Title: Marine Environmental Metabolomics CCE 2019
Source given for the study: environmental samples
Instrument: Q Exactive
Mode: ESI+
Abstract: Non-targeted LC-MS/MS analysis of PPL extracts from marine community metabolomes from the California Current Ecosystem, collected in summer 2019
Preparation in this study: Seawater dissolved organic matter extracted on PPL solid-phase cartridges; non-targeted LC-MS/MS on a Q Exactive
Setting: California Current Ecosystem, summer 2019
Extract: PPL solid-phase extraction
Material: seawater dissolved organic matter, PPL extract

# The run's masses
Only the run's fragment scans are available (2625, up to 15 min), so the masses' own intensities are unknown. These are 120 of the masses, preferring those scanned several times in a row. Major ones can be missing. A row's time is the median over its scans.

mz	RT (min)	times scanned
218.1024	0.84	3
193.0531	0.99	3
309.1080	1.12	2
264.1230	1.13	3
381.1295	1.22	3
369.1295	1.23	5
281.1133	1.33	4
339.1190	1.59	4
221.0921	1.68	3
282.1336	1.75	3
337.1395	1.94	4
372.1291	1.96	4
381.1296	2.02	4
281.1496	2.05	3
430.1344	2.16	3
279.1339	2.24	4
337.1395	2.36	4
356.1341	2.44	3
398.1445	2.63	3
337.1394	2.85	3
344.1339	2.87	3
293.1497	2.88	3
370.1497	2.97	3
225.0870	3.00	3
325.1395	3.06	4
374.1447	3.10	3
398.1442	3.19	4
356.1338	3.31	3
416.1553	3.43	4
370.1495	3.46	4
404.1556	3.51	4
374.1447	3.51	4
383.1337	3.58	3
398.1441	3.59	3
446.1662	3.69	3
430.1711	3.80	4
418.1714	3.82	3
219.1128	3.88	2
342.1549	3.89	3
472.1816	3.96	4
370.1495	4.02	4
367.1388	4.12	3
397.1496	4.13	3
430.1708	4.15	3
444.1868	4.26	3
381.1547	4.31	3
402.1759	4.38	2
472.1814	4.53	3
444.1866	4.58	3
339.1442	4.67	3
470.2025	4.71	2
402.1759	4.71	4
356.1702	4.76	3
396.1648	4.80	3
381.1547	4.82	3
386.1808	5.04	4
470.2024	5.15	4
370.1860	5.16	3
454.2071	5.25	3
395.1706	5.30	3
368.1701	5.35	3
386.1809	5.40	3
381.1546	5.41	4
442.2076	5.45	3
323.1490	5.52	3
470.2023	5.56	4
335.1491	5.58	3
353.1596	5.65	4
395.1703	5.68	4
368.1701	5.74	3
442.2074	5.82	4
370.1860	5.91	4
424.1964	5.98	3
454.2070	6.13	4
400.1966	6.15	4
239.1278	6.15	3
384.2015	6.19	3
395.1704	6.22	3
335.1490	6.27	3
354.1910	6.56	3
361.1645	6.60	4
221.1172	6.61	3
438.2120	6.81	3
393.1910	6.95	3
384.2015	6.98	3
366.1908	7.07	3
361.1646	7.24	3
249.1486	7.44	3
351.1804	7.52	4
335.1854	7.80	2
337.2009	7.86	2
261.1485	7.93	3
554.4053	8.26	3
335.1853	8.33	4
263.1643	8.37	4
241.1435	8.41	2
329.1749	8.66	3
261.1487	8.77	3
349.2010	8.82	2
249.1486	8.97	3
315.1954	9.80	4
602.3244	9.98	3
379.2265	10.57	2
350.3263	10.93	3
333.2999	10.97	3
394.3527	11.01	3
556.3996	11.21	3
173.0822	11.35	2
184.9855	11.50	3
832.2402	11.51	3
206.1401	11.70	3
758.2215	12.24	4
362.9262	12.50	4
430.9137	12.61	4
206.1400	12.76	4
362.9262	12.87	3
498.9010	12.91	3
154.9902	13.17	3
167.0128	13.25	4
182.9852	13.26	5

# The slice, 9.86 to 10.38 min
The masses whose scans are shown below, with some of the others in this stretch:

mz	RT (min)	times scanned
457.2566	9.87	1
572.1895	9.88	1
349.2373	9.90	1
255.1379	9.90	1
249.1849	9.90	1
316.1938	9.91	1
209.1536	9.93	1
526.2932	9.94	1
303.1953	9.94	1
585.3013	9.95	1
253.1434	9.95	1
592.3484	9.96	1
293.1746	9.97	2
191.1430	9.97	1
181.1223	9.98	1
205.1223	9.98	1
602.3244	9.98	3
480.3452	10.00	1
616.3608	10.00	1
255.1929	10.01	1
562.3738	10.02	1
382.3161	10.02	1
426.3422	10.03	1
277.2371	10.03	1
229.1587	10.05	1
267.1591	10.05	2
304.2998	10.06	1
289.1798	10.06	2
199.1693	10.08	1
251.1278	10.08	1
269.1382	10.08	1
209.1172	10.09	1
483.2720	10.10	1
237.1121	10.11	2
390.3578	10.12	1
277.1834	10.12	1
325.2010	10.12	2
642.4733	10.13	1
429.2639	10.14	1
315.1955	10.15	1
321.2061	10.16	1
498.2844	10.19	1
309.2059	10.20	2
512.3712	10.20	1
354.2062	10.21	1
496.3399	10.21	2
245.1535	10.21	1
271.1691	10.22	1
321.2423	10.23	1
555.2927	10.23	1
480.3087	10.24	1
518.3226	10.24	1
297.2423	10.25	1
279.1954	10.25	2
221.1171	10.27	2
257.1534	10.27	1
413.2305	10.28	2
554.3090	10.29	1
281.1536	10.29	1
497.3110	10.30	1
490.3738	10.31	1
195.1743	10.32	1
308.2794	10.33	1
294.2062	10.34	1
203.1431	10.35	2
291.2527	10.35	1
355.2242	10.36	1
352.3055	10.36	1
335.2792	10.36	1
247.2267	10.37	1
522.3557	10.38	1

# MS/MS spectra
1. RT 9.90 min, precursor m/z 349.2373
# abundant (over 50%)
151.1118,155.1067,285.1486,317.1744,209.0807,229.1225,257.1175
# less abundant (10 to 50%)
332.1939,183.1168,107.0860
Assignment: Ion formula C21H33O4+; adduct and structure open. Estimated probability 0.99.
Peak formulas, by exact mass: 209.0807 C11H13O4+; 183.1168 C14H15+; 155.1067 C9H15O2+; 151.1118 C10H15O+; 107.0860 C8H11+
Candidates for C21H32O4 [M+H]+, with the chance of each: 17alpha,21-Dihydroxypregnenolone, CC12CCC(O)CC1=CCC1C2CCC2(C)C1CCC2(O)C(=O)CO 0.08; ACTG-toxin A, CC(C)=CCCC(C)C1=CCC(C)(O)C1CC1=C(O)C(O)CCC1=O 0.07; brassicicene C, COCC1(O)CCC2C1=CC1C(=C(C(C)C)C(=O)C1C)CC(O)C2C 0.05; none of these 0.80

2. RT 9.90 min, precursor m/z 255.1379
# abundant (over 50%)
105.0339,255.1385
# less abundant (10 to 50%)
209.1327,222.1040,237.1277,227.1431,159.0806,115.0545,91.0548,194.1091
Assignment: Ion formula C17H19O2+; adduct and structure open. Estimated probability 1.00.
Peak formulas, by exact mass: 255.1385 C17H19O2+ (precursor); 237.1277 C17H17O+ loss of H2O; 227.1431 C16H19O+ loss of CO; 222.1040 C16H14O+•; 209.1327 C16H17+ loss of CH2O2; 194.1091 C15H14+•; 159.0806 C11H11O+ loss of C6H8O; 115.0545 C9H7+; 105.0339 C7H5O+; 91.0548 C7H7+

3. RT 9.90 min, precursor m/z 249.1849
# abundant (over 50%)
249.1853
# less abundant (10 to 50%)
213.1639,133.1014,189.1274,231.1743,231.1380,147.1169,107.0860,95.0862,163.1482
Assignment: Ion formula C16H25O2+; adduct and structure open. Estimated probability 1.00.
Peak formulas, by exact mass: 249.1853 C16H25O2+ (precursor); 231.1743 C16H23O+ loss of H2O; 213.1639 C16H21+ loss of 2 H2O; 189.1274 C13H17O+ loss of C3H8O; 163.1482 C12H19+ loss of C4H6O2; 147.1169 C11H15+; 107.0860 C8H11+; 95.0862 C7H11+

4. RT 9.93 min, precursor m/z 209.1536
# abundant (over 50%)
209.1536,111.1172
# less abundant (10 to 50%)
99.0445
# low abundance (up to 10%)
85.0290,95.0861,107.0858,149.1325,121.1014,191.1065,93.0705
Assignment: Ion formula C13H21O2+; adduct and structure open. Estimated probability 1.00.
Peak formulas, by exact mass: 209.1536 C13H21O2+ (precursor); 149.1325 C11H17+ loss of C2H4O2; 121.1014 C9H13+ loss of C4H8O2; 111.1172 C8H15+ loss of C5H6O2; 107.0858 C8H11+; 99.0445 C5H7O2+; 95.0861 C7H11+; 93.0705 C7H9+; 85.0290 C4H5O2+

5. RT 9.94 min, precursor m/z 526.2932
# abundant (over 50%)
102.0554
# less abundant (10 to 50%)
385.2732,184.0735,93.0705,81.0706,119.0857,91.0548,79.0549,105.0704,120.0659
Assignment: Ion formula C27H45NO7P+; adduct and structure open. Estimated probability 1.00. Class: Glycerophospholipids.
Peak formulas, by exact mass: 184.0735 C5H15NO4P+; 120.0659 C4H10NO3+; 119.0857 C9H11+; 105.0704 C8H9+; 102.0554 C4H8NO2+; 93.0705 C7H9+; 91.0548 C7H7+; 81.0706 C6H9+; 79.0549 C6H7+

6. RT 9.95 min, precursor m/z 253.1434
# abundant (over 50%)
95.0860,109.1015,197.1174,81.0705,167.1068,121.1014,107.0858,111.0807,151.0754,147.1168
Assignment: Ion formula C14H21O4+; adduct and structure open. Estimated probability 1.00.
Peak formulas, by exact mass: 197.1174 C11H17O3+ loss of C3H4O; 167.1068 C10H15O2+ loss of C4H6O2; 151.0754 C9H11O2+; 147.1168 C11H15+; 121.1014 C9H13+; 111.0807 C7H11O+; 109.1015 C8H13+; 107.0858 C8H11+; 95.0860 C7H11+; 81.0705 C6H9+

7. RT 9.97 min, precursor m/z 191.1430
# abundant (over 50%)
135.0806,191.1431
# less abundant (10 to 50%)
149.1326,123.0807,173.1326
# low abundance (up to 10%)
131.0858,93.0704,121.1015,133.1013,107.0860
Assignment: Ion formula C13H19O+; adduct and structure open. Estimated probability 1.00.
Peak formulas, by exact mass: 191.1431 C13H19O+ (precursor); 173.1326 C13H17+ loss of H2O; 149.1326 C11H17+ loss of C2H2O; 135.0806 C9H11O+ loss of C4H8; 131.0858 C10H11+ loss of C3H8O; 123.0807 C8H11O+ loss of C5H8; 121.1015 C9H13+ loss of C4H6O; 107.0860 C8H11+ loss of C5H8O; 93.0704 C7H9+ loss of C6H10O
Candidates, with the chance of each: 4-(2,6,6-trimethylcyclohex-2-en-1-ylidene)but-3-en-2-one, CC(=O)C=C=C1C(C)=CCCC1(C)C as [M+H]+ 0.13; hydroxy-beta-ionone, CC(=O)C=CC1=C(C)CC(O)CC1(C)C as [M+H-H2O]+ 0.06; none of these 0.81

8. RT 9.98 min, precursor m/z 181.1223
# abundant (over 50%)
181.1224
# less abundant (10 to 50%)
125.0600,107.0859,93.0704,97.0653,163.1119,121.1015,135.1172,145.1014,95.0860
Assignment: Ion formula C11H17O2+; adduct and structure open. Estimated probability 1.00.
Peak formulas, by exact mass: 181.1224 C11H17O2+ (precursor); 163.1119 C11H15O+ loss of H2O; 135.1172 C10H15+ loss of CH2O2; 125.0600 C7H9O2+ loss of C4H8; 121.1015 C9H13+ loss of C2H4O2; 107.0859 C8H11+ loss of C3H6O2; 97.0653 C6H9O+ loss of C5H8O; 95.0860 C7H11+ loss of C4H6O2; 93.0704 C7H9+ loss of C4H8O2

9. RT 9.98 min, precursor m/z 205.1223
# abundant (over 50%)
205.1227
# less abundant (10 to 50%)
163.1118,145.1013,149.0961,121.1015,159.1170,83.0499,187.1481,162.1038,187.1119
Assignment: Ion formula C13H17O2+; adduct and structure open. Estimated probability 1.00.
Peak formulas, by exact mass: 205.1227 C13H17O2+ (precursor); 187.1119 C13H15O+ loss of H2O; 163.1118 C11H15O+ loss of C2H2O; 162.1038 C11H14O+•; 159.1170 C12H15+ loss of CH2O2; 149.0961 C10H13O+ loss of C3H4O; 121.1015 C9H13+ loss of C4H4O2; 83.0499 C5H7O+

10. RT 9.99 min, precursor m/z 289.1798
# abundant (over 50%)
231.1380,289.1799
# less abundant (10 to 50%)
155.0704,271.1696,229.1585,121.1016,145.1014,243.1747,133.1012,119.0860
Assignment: Ion formula C18H25O3+; adduct and structure open. Estimated probability 1.00.
Peak formulas, by exact mass: 289.1799 C18H25O3+ (precursor); 271.1696 C18H23O2+ loss of H2O; 243.1747 C17H23O+ loss of CH2O2; 231.1380 C15H19O2+ loss of C3H6O; 229.1585 C16H21O+ loss of C2H4O2; 155.0704 C8H11O3+; 121.1016 C9H13+; 119.0860 C9H11+

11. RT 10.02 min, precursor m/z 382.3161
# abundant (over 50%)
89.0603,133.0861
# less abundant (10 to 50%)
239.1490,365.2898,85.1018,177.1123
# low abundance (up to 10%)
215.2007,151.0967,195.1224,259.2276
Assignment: Likely formula C19H40O6 ([M+NH4]+, ion C19H44NO6+). Estimated probability 1.00. Class: Organooxygen compounds.
Peak formulas, by exact mass: 365.2898 C19H41O6+ loss of NH3; 239.1490 C10H23O6+; 177.1123 C8H17O4+; 151.0967 C6H15O4+; 89.0603 C4H9O2+; 85.1018 C6H13+

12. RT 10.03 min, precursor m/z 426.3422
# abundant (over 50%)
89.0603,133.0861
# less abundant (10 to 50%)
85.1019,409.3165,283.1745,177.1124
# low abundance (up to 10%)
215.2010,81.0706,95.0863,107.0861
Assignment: Likely formula C21H44O7 ([M+NH4]+, ion C21H48NO7+). Estimated probability 0.97. Class: Organooxygen compounds.
Peak formulas, by exact mass: 409.3165 C21H45O7+ loss of NH3; 215.2010 C13H27O2+; 177.1124 C8H17O4+; 107.0861 C8H11+; 95.0863 C7H11+; 89.0603 C4H9O2+; 85.1019 C6H13+; 81.0706 C6H9+
Candidates for C21H44O7 [M+NH4]+, with the chance of each: CCCCCCCCCOCCOCCOCCOCCOCCOCCO 0.49; none of these 0.51

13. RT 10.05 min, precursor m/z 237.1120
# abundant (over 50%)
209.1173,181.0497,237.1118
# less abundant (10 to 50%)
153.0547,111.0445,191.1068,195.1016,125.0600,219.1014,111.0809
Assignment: Ion formula C13H17O4+; adduct and structure open. Estimated probability 0.99.
Peak formulas, by exact mass: 237.1118 C13H17O4+ (precursor); 219.1014 C13H15O3+ loss of H2O; 209.1173 C12H17O3+ loss of CO; 195.1016 C11H15O3+ loss of C2H2O; 191.1068 C12H15O2+ loss of CH2O2; 181.0497 C9H9O4+ loss of C4H8; 153.0547 C8H9O3+ loss of C5H8O; 125.0600 C7H9O2+; 111.0809 C7H11O+; 111.0445 C6H7O2+

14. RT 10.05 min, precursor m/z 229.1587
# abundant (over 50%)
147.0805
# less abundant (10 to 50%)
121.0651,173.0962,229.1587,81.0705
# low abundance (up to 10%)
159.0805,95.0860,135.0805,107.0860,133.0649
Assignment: Ion formula C16H21O+; adduct and structure open. Estimated probability 1.00.
Peak formulas, by exact mass: 229.1587 C16H21O+ (precursor); 173.0962 C12H13O+ loss of C4H8; 159.0805 C11H11O+ loss of C5H10; 147.0805 C10H11O+ loss of C6H10; 135.0805 C9H11O+ loss of C7H10; 121.0651 C8H9O+; 95.0860 C7H11+; 81.0705 C6H9+

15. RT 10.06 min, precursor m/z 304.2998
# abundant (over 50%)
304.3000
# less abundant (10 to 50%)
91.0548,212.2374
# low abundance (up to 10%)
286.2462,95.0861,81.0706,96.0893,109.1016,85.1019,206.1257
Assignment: Benzododecinium, CCCCCCCCCCCC[N+](C)(C)Cc1ccccc1 or a close isomer (C21H38N, [M]+). Estimated probability 0.93. Class: Benzene and substituted derivatives.
Peak formulas, by exact mass: 304.3000 C21H38N+ (precursor); 212.2374 C14H30N+ loss of C7H8; 109.1016 C8H13+; 95.0861 C7H11+; 91.0548 C7H7+; 85.1019 C6H13+; 81.0706 C6H9+

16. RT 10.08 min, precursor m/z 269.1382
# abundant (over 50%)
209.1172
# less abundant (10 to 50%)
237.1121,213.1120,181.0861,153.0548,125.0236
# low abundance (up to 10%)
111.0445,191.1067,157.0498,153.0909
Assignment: Likely formula C14H20O5 ([M+H]+, ion C14H21O5+). Estimated probability 0.93.
Peak formulas, by exact mass: 237.1121 C13H17O4+ loss of CH4O; 213.1120 C11H17O4+ loss of C3H4O; 209.1172 C12H17O3+ loss of C2H4O2; 191.1067 C12H15O2+ loss of C2H6O3; 181.0861 C10H13O3+ loss of C4H8O2; 157.0498 C7H9O4+; 153.0909 C9H13O2+; 153.0548 C8H9O3+; 125.0236 C6H5O3+; 111.0445 C6H7O2+

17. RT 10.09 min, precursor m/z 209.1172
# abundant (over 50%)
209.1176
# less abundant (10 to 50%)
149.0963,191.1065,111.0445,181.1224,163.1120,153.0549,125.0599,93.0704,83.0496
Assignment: Ion formula C12H17O3+; adduct and structure open. Estimated probability 1.00.
Peak formulas, by exact mass: 209.1176 C12H17O3+ (precursor); 191.1065 C12H15O2+ loss of H2O; 181.1224 C11H17O2+ loss of CO; 163.1120 C11H15O+ loss of CH2O2; 153.0549 C8H9O3+ loss of C4H8; 149.0963 C10H13O+ loss of C2H4O2; 125.0599 C7H9O2+ loss of C5H8O; 111.0445 C6H7O2+ loss of C6H10O; 93.0704 C7H9+; 83.0496 C5H7O+

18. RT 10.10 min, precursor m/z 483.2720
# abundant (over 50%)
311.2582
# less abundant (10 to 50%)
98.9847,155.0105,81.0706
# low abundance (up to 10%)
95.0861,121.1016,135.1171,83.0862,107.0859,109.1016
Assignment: Likely formula C22H43O9P ([M+H]+, ion C22H44O9P+). Estimated probability 0.96. Class: Glycerophospholipids.
Peak formulas, by exact mass: 311.2582 C19H35O3+; 155.0105 C3H8O5P+; 135.1171 C10H15+; 121.1016 C9H13+; 109.1016 C8H13+; 107.0859 C8H11+; 98.9847 H4O4P+; 95.0861 C7H11+; 83.0862 C6H11+; 81.0706 C6H9+

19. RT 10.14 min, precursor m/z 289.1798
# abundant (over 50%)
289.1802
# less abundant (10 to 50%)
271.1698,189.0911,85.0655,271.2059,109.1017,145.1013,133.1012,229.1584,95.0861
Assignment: Ion formula C18H25O3+; adduct and structure open. Estimated probability 1.00.
Peak formulas, by exact mass: 289.1802 C18H25O3+ (precursor); 271.1698 C18H23O2+ loss of H2O; 229.1584 C16H21O+ loss of C2H4O2; 189.0911 C12H13O2+; 109.1017 C8H13+; 95.0861 C7H11+; 85.0655 C5H9O+

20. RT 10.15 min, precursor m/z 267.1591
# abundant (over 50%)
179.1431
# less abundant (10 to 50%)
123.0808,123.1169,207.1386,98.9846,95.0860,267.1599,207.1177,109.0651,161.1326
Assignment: Ion formula C15H23O4+; adduct and structure open. Estimated probability 1.00.
Peak formulas, by exact mass: 267.1599 C15H23O4+ (precursor); 207.1386 C13H19O2+ loss of C2H4O2; 179.1431 C12H19O+ loss of C3H4O3; 161.1326 C12H17+; 123.1169 C9H15+; 123.0808 C8H11O+; 109.0651 C7H9O+; 95.0860 C7H11+

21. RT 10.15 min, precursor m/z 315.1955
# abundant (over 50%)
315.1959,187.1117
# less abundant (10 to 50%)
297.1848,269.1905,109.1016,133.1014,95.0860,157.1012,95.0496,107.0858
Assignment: Ion formula C20H27O3+; adduct and structure open. Estimated probability 1.00.
Peak formulas, by exact mass: 315.1959 C20H27O3+ (precursor); 297.1848 C20H25O2+ loss of H2O; 269.1905 C19H25O+ loss of CH2O2; 187.1117 C13H15O+; 109.1016 C8H13+; 107.0858 C8H11+; 95.0860 C7H11+; 95.0496 C6H7O+
Candidates, with the chance of each: 4-Oxoretinoic acid, CC(C=CC1=C(C)C(=O)CCC1(C)C)=CC=CC(C)=CC(=O)O as [M+H]+ 0.16; Salvipimarone, C=CC1(C)C=C2C(O)CC3C(C)(C)C(=O)CCC3(C)C2(O)C(=O)C1 as [M+H-H2O]+ 0.04; none of these 0.80

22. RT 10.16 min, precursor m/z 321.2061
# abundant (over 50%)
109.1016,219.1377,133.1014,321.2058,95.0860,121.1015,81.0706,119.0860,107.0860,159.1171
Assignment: Ion formula C19H29O4+; adduct and structure open. Estimated probability 1.00.
Peak formulas, by exact mass: 321.2058 C19H29O4+ (precursor); 219.1377 C14H19O2+; 159.1171 C12H15+; 121.1015 C9H13+; 119.0860 C9H11+; 109.1016 C8H13+; 107.0860 C8H11+; 95.0860 C7H11+; 81.0706 C6H9+

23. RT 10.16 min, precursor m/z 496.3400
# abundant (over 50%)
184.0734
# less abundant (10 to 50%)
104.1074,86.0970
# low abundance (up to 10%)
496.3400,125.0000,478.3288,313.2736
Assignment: lysophosphatidylcholine; LPC 16:0; C24H50NO7P; [M+H]+. Branching and the place of the chain on the backbone are not determined.
Peak formulas, by exact mass: 496.3400 C24H51NO7P+ (precursor); 478.3288 C24H49NO6P+ loss of H2O; 184.0734 C5H15NO4P+; 125.0000 C2H6O4P+; 104.1074 C5H14NO+; 86.0970 C5H12N+

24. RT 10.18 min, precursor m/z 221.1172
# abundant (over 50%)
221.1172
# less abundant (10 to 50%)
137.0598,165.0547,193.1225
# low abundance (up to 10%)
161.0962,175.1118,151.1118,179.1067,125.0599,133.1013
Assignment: Ion formula C13H17O3+; adduct and structure open. Estimated probability 1.00.
Peak formulas, by exact mass: 221.1172 C13H17O3+ (precursor); 193.1225 C12H17O2+ loss of CO; 179.1067 C11H15O2+ loss of C2H2O; 175.1118 C12H15O+ loss of CH2O2; 165.0547 C9H9O3+ loss of C4H8; 161.0962 C11H13O+ loss of C2H4O2; 151.1118 C10H15O+ loss of C3H2O2; 137.0598 C8H9O2+ loss of C5H8O; 125.0599 C7H9O2+ loss of C6H8O

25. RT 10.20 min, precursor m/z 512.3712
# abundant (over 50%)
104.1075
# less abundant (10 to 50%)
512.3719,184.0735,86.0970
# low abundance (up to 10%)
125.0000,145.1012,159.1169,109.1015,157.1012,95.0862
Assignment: Ion formula C25H55NO7P+; adduct and structure open. Estimated probability 0.96. Class: Glycerophospholipids.
Peak formulas, by exact mass: 512.3719 C25H55NO7P+ (precursor); 184.0735 C5H15NO4P+; 125.0000 C2H6O4P+; 104.1075 C5H14NO+; 86.0970 C5H12N+

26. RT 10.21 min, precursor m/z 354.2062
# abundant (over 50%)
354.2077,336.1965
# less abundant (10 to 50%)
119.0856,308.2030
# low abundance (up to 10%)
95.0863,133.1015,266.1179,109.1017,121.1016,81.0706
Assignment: Ion formula C22H28NO3+; adduct and structure open. Estimated probability 1.00.
Peak formulas, by exact mass: 354.2077 C22H28NO3+ (precursor); 336.1965 C22H26NO2+ loss of H2O; 266.1179 C17H16NO2+ loss of C5H12O; 121.1016 C9H13+; 119.0856 C9H11+; 109.1017 C8H13+; 95.0863 C7H11+; 81.0706 C6H9+

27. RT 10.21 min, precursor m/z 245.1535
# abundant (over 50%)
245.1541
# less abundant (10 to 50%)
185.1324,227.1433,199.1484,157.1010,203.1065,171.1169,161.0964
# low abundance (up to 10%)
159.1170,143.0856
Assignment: Ion formula C16H21O2+; adduct and structure open. Estimated probability 1.00.
Peak formulas, by exact mass: 245.1541 C16H21O2+ (precursor); 227.1433 C16H19O+ loss of H2O; 203.1065 C13H15O2+ loss of C3H6; 199.1484 C15H19+ loss of CH2O2; 185.1324 C14H17+ loss of C2H4O2; 171.1169 C13H15+ loss of C3H6O2; 161.0964 C11H13O+ loss of C5H8O; 159.1170 C12H15+ loss of C4H6O2; 143.0856 C11H11+

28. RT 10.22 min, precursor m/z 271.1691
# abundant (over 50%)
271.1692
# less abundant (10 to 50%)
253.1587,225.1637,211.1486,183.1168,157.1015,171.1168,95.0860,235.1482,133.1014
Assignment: Ion formula C18H23O2+; adduct and structure open. Estimated probability 1.00.
Peak formulas, by exact mass: 271.1692 C18H23O2+ (precursor); 253.1587 C18H21O+ loss of H2O; 235.1482 C18H19+ loss of 2 H2O; 225.1637 C17H21+ loss of CH2O2; 211.1486 C16H19+ loss of C2H4O2; 183.1168 C14H15+ loss of C4H8O2; 171.1168 C13H15+; 95.0860 C7H11+

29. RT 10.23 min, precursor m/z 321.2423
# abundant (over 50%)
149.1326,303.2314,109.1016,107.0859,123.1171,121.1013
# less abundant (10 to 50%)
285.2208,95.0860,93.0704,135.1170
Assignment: Likely formula C20H32O3 ([M+H]+, ion C20H33O3+). Estimated probability 0.83. Class: Prenol lipids.
Peak formulas, by exact mass: 149.1326 C11H17+; 135.1170 C10H15+; 123.1171 C9H15+; 121.1013 C9H13+; 109.1016 C8H13+; 107.0859 C8H11+; 95.0860 C7H11+; 93.0704 C7H9+

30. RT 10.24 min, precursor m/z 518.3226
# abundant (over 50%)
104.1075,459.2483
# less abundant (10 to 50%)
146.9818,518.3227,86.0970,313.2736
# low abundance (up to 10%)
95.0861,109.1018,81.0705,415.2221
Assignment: Appears at about the same time as scan 23, and the two masses fit one molecule, C24H50NO7P, as [M+H]+ there and [M+Na]+ here. Lipid LPC 16:0 (C24H50NO7P, [M+Na]+), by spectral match. Belongs to lysophosphatidylcholine.
Peak formulas, by exact mass: 518.3227 C24H50NNaO7P+ (precursor); 459.2483 C21H41NaO7P+ loss of C3H9N; 415.2221 C19H37NaO6P+; 313.2736 C19H37O3+; 146.9818 C2H5NaO4P+; 109.1018 C8H13+; 104.1075 C5H14NO+; 95.0861 C7H11+; 86.0970 C5H12N+; 81.0705 C6H9+

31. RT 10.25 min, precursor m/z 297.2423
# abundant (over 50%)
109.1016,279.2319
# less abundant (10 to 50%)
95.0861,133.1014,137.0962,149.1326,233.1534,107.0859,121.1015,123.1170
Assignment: Ion formula C18H33O3+; adduct and structure open. Estimated probability 0.99.
Peak formulas, by exact mass: 279.2319 C18H31O2+ loss of H2O; 149.1326 C11H17+; 137.0962 C9H13O+; 123.1170 C9H15+; 121.1015 C9H13+; 109.1016 C8H13+; 107.0859 C8H11+; 95.0861 C7H11+

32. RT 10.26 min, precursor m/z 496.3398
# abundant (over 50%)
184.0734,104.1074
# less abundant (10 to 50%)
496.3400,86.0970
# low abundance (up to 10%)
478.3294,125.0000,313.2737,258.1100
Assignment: lysophosphatidylcholine; LPC 16:0; C24H50NO7P; [M+H]+. Branching and the place of the chain on the backbone are not determined.
Peak formulas, by exact mass: 496.3400 C24H51NO7P+ (precursor); 478.3294 C24H49NO6P+ loss of H2O; 184.0734 C5H15NO4P+; 125.0000 C2H6O4P+; 104.1074 C5H14NO+; 86.0970 C5H12N+

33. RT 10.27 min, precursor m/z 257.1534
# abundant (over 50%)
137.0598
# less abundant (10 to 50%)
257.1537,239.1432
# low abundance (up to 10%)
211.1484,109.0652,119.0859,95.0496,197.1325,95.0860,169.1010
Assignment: Ion formula C17H21O2+; adduct and structure open. Estimated probability 0.99.
Peak formulas, by exact mass: 257.1537 C17H21O2+ (precursor); 239.1432 C17H19O+ loss of H2O; 211.1484 C16H19+ loss of CH2O2; 197.1325 C15H17+ loss of C2H4O2; 169.1010 C13H13+ loss of C4H8O2; 137.0598 C8H9O2+; 119.0859 C9H11+; 109.0652 C7H9O+; 95.0860 C7H11+; 95.0496 C6H7O+

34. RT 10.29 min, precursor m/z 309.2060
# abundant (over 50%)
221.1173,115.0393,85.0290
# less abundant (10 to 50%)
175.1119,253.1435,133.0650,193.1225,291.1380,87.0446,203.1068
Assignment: Ion formula C18H29O4+; adduct and structure open. Estimated probability 1.00.
Peak formulas, by exact mass: 253.1435 C14H21O4+ loss of C4H8; 221.1173 C13H17O3+ loss of C5H12O; 193.1225 C12H17O2+; 175.1119 C12H15O+; 133.0650 C9H9O+; 115.0393 C5H7O3+; 87.0446 C4H7O2+; 85.0290 C4H5O2+

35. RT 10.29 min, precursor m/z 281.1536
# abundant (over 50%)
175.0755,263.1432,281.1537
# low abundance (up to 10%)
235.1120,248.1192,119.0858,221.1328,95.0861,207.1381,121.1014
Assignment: Ion formula C19H21O2+; adduct and structure open. Estimated probability 1.00.
Peak formulas, by exact mass: 281.1537 C19H21O2+ (precursor); 263.1432 C19H19O+ loss of H2O; 235.1120 C17H15O+ loss of C2H6O; 175.0755 C11H11O2+

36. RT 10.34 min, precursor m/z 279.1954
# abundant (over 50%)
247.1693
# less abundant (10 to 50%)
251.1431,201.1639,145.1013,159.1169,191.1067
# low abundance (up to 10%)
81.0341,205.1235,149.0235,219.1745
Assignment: Ion formula C17H27O3+; adduct and structure open. Estimated probability 0.99.
Peak formulas, by exact mass: 247.1693 C16H23O2+ loss of CH4O; 219.1745 C15H23O+ loss of C2H4O2; 205.1235 C13H17O2+ loss of C4H10O; 201.1639 C15H21+ loss of C2H6O3; 191.1067 C12H15O2+ loss of C5H12O; 159.1169 C12H15+; 81.0341 C5H5O+

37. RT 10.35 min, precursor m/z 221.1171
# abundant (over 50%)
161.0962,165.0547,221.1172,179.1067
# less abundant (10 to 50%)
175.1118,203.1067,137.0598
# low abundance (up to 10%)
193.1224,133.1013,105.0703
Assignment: Ion formula C13H17O3+; adduct and structure open. Estimated probability 1.00.
Peak formulas, by exact mass: 221.1172 C13H17O3+ (precursor); 203.1067 C13H15O2+ loss of H2O; 193.1224 C12H17O2+ loss of CO; 179.1067 C11H15O2+ loss of C2H2O; 175.1118 C12H15O+ loss of CH2O2; 165.0547 C9H9O3+ loss of C4H8; 161.0962 C11H13O+ loss of C2H4O2; 137.0598 C8H9O2+ loss of C5H8O

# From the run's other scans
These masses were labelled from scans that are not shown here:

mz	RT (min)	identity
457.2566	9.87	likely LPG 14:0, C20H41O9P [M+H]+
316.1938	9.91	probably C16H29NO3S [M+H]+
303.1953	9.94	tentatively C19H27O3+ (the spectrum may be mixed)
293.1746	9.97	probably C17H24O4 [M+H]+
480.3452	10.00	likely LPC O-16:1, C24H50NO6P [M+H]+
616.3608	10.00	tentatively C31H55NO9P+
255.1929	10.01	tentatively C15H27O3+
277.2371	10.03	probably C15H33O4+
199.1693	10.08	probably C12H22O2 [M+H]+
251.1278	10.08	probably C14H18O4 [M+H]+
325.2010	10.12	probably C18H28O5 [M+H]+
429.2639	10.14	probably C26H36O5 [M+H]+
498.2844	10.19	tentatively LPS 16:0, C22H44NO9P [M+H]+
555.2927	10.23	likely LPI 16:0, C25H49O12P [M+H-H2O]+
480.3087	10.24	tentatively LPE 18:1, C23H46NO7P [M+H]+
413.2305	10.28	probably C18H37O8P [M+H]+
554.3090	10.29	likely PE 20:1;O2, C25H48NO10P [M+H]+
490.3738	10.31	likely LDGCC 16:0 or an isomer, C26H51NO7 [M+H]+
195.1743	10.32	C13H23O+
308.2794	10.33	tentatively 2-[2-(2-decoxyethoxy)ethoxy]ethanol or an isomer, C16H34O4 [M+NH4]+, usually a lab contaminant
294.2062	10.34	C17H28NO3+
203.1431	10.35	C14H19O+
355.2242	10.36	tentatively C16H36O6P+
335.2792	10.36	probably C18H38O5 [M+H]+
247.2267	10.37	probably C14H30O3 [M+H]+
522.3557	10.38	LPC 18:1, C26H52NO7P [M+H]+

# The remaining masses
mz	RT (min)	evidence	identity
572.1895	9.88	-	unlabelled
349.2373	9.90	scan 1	C21H33O4+
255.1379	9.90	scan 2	C17H19O2+
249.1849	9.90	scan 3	C16H25O2+
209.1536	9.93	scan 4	C13H21O2+
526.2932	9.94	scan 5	C27H45NO7P+
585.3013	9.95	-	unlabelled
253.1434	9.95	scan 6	C14H21O4+
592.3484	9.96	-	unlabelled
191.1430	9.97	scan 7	C13H19O+
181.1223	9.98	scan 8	C11H17O2+
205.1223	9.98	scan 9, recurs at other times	C13H17O2+ (perhaps background, or a peak's tail)
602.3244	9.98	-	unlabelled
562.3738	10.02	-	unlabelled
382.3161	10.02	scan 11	probably C19H40O6 [M+NH4]+
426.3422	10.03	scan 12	probably C21H44O7 [M+NH4]+
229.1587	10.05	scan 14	C16H21O+
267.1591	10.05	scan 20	C15H23O4+
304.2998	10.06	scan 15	Benzododecinium or an isomer, C21H38N [M]+, usually a lab contaminant
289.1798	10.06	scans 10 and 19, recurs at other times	C18H25O3+ (perhaps background, or a peak's tail)
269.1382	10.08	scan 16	probably C14H20O5 [M+H]+
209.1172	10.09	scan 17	C12H17O3+
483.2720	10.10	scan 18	probably C22H43O9P [M+H]+
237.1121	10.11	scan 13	C13H17O4+
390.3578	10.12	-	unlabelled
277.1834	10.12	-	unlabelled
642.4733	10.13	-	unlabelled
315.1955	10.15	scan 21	C20H27O3+
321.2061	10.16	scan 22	C19H29O4+
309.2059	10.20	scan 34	C18H29O4+
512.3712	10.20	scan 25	C25H55NO7P+
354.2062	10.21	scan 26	C22H28NO3+
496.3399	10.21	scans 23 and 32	LPC 16:0, C24H50NO7P [M+H]+
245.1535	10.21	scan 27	C16H21O2+
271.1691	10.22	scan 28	C18H23O2+
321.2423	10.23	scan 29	probably C20H32O3 [M+H]+
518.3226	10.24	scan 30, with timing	probably [M+Na]+ of the molecule that gives 496.3399 (LPC 16:0)
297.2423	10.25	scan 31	C18H33O3+
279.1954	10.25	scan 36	C17H27O3+
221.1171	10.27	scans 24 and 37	C13H17O3+
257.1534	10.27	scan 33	C17H21O2+
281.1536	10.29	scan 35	C19H21O2+
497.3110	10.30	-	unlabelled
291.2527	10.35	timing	probably [M+H]+ of the molecule that gives 308.2794 (tentatively 2-[2-(2-decoxyethoxy)ethoxy]ethanol or an isomer), usually a lab contaminant
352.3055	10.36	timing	probably [M+NH4]+ of the molecule that gives 335.2792 (C18H38O5)

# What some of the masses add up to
- At 10.21 min, 2 masses probably come from one molecule, LPC 16:0 (C24H50NO7P): 496.3399 [M+H]+ and 518.3226 [M+Na]+.
- At 10.33 min, 2 masses probably come from one molecule, tentatively 2-[2-(2-decoxyethoxy)ethoxy]ethanol or an isomer (C16H34O4), usually a lab contaminant: 308.2794 [M+NH4]+ and 291.2527 [M+H]+.
- At 10.36 min, 2 masses probably come from one molecule, C18H38O5: 335.2792 [M+H]+ and 352.3055 [M+NH4]+.